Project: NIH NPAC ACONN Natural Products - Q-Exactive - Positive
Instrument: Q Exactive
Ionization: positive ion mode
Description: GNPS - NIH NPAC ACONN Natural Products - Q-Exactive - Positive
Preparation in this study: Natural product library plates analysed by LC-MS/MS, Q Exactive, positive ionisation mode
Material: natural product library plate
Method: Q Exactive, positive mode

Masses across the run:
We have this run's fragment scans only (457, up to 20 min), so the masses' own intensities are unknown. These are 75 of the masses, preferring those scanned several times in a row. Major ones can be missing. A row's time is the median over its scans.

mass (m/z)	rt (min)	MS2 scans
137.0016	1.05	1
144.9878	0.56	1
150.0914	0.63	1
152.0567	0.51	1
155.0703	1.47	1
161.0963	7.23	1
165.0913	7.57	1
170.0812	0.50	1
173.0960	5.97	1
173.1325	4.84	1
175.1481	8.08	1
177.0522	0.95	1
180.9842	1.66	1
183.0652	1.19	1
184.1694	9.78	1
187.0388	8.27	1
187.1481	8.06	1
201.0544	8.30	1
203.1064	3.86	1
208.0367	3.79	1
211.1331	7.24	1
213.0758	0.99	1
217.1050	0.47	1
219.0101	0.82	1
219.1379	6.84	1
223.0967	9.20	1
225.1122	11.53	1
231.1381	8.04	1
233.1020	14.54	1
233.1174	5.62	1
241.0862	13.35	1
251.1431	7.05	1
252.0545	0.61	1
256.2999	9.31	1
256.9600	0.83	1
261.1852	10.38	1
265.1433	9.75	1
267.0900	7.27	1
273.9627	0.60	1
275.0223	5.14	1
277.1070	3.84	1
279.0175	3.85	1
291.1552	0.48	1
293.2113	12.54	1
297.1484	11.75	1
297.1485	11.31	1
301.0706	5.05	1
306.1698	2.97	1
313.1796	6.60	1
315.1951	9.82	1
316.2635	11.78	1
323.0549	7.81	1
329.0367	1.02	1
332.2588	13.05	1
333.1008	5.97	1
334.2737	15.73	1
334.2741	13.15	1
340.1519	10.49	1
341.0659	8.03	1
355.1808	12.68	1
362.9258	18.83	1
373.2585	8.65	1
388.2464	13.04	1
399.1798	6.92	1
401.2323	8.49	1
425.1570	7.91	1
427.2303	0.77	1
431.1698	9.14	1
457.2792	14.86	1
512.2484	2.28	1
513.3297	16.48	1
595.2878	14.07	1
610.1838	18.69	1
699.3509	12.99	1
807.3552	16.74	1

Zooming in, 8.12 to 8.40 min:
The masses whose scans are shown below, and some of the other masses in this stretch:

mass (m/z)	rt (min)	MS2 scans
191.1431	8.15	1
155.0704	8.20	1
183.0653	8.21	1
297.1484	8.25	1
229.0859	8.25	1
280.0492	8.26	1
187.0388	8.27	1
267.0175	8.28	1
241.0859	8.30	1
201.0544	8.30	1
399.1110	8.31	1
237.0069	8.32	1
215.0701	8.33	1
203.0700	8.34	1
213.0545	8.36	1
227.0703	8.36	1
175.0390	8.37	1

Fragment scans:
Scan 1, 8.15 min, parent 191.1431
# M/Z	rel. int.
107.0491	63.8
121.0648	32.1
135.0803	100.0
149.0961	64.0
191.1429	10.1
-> The ion is C13H19O+. Confidence 1.00.
Fragment ions:
- 191.1429: precursor
- 149.0961: C10H13O+ loss of C3H6
- 135.0803: C9H11O+ loss of C4H8
- 121.0648: C8H9O+ loss of C5H10
- 107.0491: C7H7O+ loss of C6H12

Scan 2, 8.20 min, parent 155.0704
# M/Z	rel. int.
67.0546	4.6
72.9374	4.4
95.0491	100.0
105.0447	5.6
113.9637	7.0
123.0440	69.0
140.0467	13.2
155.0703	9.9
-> The ion is C8H11O3+. May be an in-source fragment. Confidence 1.00.
Fragment ions:
- 155.0703: precursor
- 140.0467: C7H8O3+•
- 123.0440: C7H7O2+ loss of CH4O
- 95.0491: C6H7O+ loss of C2H4O2
- 67.0546: C5H7+ loss of C3H4O3

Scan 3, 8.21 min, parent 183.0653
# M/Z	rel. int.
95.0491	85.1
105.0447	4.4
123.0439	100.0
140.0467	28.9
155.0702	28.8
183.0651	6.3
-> Level 2: Syringaldehyde | C9H10O4 | [M+H]+ | C(=O)c1cc(OC)c(O)c(OC)c1.
Fragment ions:
- 183.0651: precursor
- 155.0702: C8H11O3+ loss of CO
- 140.0467: C7H8O3+•
- 123.0439: C7H7O2+ loss of C2H4O2
- 95.0491: C6H7O+ loss of C3H4O3

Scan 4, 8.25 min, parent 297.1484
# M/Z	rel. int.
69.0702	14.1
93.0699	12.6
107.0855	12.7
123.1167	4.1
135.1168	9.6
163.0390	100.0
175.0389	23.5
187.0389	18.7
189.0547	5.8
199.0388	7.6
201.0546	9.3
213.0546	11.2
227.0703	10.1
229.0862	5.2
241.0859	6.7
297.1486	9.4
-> The ion is C19H21O3+. Confidence 1.00.
Fragment ions:
- 297.1486: precursor
- 241.0859: C15H13O3+ loss of C4H8
- 229.0862: C14H13O3+ loss of C5H8
- 227.0703: C14H11O3+ loss of C5H10
- 213.0546: C13H9O3+ loss of C6H12
- 201.0546: C12H9O3+ loss of C7H12
- 199.0388: C12H7O3+ loss of C7H14
- 189.0547: C11H9O3+
- 187.0389: C11H7O3+
- 175.0389: C10H7O3+
- 163.0390: C9H7O3+
- 135.1168: C10H15+
- 123.1167: C9H15+
- 107.0855: C8H11+
- 93.0699: C7H9+
- 69.0702: C5H9+

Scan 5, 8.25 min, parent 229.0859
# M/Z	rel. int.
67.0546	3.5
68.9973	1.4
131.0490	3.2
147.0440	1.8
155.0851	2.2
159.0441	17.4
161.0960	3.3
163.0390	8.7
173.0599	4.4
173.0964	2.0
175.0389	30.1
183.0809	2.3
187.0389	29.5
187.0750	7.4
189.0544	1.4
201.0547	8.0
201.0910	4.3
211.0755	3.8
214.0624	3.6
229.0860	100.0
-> Likely formula C14H12O3 ([M+H]+, ion C14H13O3+). Confidence 0.94.
Fragment ions:
- 229.0860: precursor
- 214.0624: C13H10O3+•
- 211.0755: C14H11O2+ loss of H2O
- 201.0910: C13H13O2+ loss of CO
- 201.0547: C12H9O3+ loss of C2H4
- 189.0544: C11H9O3+ loss of C3H4
- 187.0750: C12H11O2+ loss of C2H2O
- 187.0389: C11H7O3+ loss of C3H6
- 183.0809: C13H11O+ loss of CH2O2
- 175.0389: C10H7O3+ loss of C4H6
- 173.0964: C12H13O+ loss of C2O2
- 173.0599: C11H9O2+ loss of C3H4O
- 163.0390: C9H7O3+ loss of C5H6
- 159.0441: C10H7O2+ loss of C4H6O
- 155.0851: C12H11+ loss of C2H2O3
- 147.0440: C9H7O2+ loss of C5H6O
- 131.0490: C9H7O+ loss of C5H6O2
- 68.9973: C3HO2+
- 67.0546: C5H7+
Ranked candidates for C14H12O3 [M+H]+:
- Seselin, CC1(C)C=Cc2c(ccc3ccc(=O)oc23)O1 0.09
- Xanthyletin, CC1(C)C=Cc2cc3ccc(=O)oc3cc2O1 0.09
- something else 0.82

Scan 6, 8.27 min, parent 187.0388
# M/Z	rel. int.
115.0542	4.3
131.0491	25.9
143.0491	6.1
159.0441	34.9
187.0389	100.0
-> Likely formula C11H6O3 ([M+H]+, ion C11H7O3+). Confidence 0.88.
Fragment ions:
- 187.0389: precursor
- 159.0441: C10H7O2+ loss of CO
- 143.0491: C10H7O+ loss of CO2
- 131.0491: C9H7O+ loss of C2O2
- 115.0542: C9H7+ loss of C2O3
Ranked candidates for C11H6O3 [M+H]+:
- angelicin, O=c1ccc2ccc3occc3c2o1 0.27
- Pseudoisopsoralen, O=c1ccc2ccc3ccoc3c2o1 0.07
- pyrano[3,2-b][1]benzofuran-2-one, O=c1ccc2oc3ccccc3c2o1 0.05
- Psoralen, O=c1ccc2cc3ccoc3cc2o1 0.05
- something else 0.56

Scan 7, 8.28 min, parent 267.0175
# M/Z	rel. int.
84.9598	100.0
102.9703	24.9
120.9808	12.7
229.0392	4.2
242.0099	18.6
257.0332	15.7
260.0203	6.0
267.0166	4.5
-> Likely calcium adduct ion: CaC10H11O6+. Confidence 0.74.

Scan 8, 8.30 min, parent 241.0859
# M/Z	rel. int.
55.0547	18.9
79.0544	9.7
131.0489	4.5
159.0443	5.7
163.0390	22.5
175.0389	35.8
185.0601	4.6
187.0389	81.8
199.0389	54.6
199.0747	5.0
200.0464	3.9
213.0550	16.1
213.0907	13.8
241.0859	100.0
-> The ion is C15H13O3+. Confidence 0.99.
Fragment ions:
- 241.0859: precursor
- 213.0907: C14H13O2+ loss of CO
- 213.0550: C13H9O3+ loss of C2H4
- 199.0747: C13H11O2+ loss of C2H2O
- 199.0389: C12H7O3+ loss of C3H6
- 187.0389: C11H7O3+ loss of C4H6
- 185.0601: C12H9O2+ loss of C3H4O
- 175.0389: C10H7O3+ loss of C5H6
- 163.0390: C9H7O3+ loss of C6H6
- 159.0443: C10H7O2+ loss of C5H6O
- 131.0489: C9H7O+
- 79.0544: C6H7+
- 55.0547: C4H7+

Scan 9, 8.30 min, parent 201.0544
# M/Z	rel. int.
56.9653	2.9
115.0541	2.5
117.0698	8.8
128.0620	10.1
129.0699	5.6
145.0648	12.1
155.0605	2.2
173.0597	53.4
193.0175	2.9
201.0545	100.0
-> The ion is C12H9O3+. Confidence 1.00.
Fragment ions:
- 201.0545: precursor
- 173.0597: C11H9O2+ loss of CO
- 145.0648: C10H9O+ loss of C2O2
- 129.0699: C10H9+ loss of C2O3
- 128.0620: C10H8+•
- 117.0698: C9H9+ loss of C3O3
- 115.0541: C9H7+ loss of C3H2O3

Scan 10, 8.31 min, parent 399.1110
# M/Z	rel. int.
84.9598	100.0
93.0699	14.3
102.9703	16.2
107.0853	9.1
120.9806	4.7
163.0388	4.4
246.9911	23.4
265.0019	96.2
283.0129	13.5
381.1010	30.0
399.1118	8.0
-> Losses from the precursor: H2O to 381.1010. By mass alone: 107.0853 C8H11+, 93.0699 C7H9+.

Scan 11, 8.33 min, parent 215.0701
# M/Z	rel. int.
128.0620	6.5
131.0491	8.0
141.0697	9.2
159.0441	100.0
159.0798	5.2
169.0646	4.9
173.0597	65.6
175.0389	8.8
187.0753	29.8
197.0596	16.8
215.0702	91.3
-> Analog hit: 8-hydroxy-3-(4-oxopentyl)-3,4-dihydroisochromen-1-one | CC(=O)CCCC1Cc2cccc(O)c2C(=O)O1 | [M+H-2H2O]+ | delta +1.9793 | +O -CH2. (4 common, 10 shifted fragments) Ion formula C13H11O3+. The link is tentative.
Fragment ions:
- 215.0702: precursor
- 197.0596: C13H9O2+ loss of H2O
- 187.0753: C12H11O2+ loss of CO
- 173.0597: C11H9O2+ loss of C2H2O
- 169.0646: C12H9O+ loss of CH2O2
- 159.0798: C11H11O+ loss of C2O2
- 159.0441: C10H7O2+ loss of C3H4O
- 141.0697: C11H9+ loss of C2H2O3
- 131.0491: C9H7O+ loss of C4H4O2

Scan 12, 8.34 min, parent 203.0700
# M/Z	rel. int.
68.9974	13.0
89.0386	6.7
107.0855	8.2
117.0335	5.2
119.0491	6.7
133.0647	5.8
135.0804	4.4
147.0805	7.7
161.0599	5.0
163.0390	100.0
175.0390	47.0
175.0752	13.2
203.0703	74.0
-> The ion is C12H11O3+. Confidence 0.97.
Fragment ions:
- 203.0703: precursor
- 175.0752: C11H11O2+ loss of CO
- 175.0390: C10H7O3+ loss of C2H4
- 163.0390: C9H7O3+ loss of C3H4
- 161.0599: C10H9O2+ loss of C2H2O
- 147.0805: C10H11O+ loss of C2O2
- 133.0647: C9H9O+ loss of C3H2O2
- 119.0491: C8H7O+ loss of C4H4O2
- 117.0335: C8H5O+ loss of C4H6O2
- 89.0386: C7H5+
- 68.9974: C3HO2+

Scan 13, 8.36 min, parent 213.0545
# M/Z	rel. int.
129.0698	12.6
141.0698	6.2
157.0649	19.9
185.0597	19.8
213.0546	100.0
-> The ion is C13H9O3+. Confidence 1.00.
Fragment ions:
- 213.0546: precursor
- 185.0597: C12H9O2+ loss of CO
- 157.0649: C11H9O+ loss of C2O2
- 141.0698: C11H9+ loss of C2O3
- 129.0698: C10H9+ loss of C3O3

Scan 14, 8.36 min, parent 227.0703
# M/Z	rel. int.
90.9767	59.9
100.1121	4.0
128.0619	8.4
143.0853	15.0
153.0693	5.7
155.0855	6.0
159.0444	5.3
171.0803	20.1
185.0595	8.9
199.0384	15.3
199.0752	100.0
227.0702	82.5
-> The ion is C14H11O3+. Confidence 0.99.
Fragment ions:
- 227.0702: precursor
- 199.0752: C13H11O2+ loss of CO
- 199.0384: C12H7O3+ loss of C2H4
- 185.0595: C12H9O2+ loss of C2H2O
- 171.0803: C12H11O+ loss of C2O2
- 159.0444: C10H7O2+ loss of C4H4O
- 155.0855: C12H11+ loss of C2O3
- 153.0693: C12H9+ loss of C2H2O3
- 143.0853: C11H11+ loss of C3O3
Ranked candidates:
- 8-(2-hydroxypropan-2-yl)furo[2,3-h]chromen-2-one, CC(C)(O)c1cc2c(ccc3ccc(=O)oc32)o1 as [M+H-H2O]+ 0.04
- 9-prop-2-enylfuro[3,2-g]chromen-7-one, C=CCc1c2occc2cc2ccc(=O)oc12 as [M+H]+ 0.04
- Oroselone, C=C(C)c1cc2c(ccc3ccc(=O)oc32)o1 as [M+H]+ 0.03
- something else 0.89

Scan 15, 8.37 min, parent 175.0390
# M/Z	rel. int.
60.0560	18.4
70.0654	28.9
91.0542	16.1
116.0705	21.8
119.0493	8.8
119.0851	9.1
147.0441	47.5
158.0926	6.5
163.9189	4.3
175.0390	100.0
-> Losses from the precursor: CO to 147.0441. By mass alone: 70.0654 C4H8N+. Possible markers: 70.0654 (proline immonium).

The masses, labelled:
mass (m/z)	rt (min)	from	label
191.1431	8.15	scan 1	C13H19O+
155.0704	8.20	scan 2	C8H11O3+
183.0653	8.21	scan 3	putatively Syringaldehyde, C9H10O4 [M+H]+
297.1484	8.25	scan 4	C19H21O3+
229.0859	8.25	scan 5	probably C14H12O3 [M+H]+
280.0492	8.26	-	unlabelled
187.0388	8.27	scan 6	probably C11H6O3 [M+H]+
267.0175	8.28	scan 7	probably a calcium adduct ion
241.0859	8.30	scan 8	C15H13O3+
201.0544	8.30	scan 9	C12H9O3+
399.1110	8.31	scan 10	unlabelled
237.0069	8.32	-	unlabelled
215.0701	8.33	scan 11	C13H11O3+
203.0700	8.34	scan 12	C12H11O3+
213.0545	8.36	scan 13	C13H9O3+
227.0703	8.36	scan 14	C14H11O3+
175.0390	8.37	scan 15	unlabelled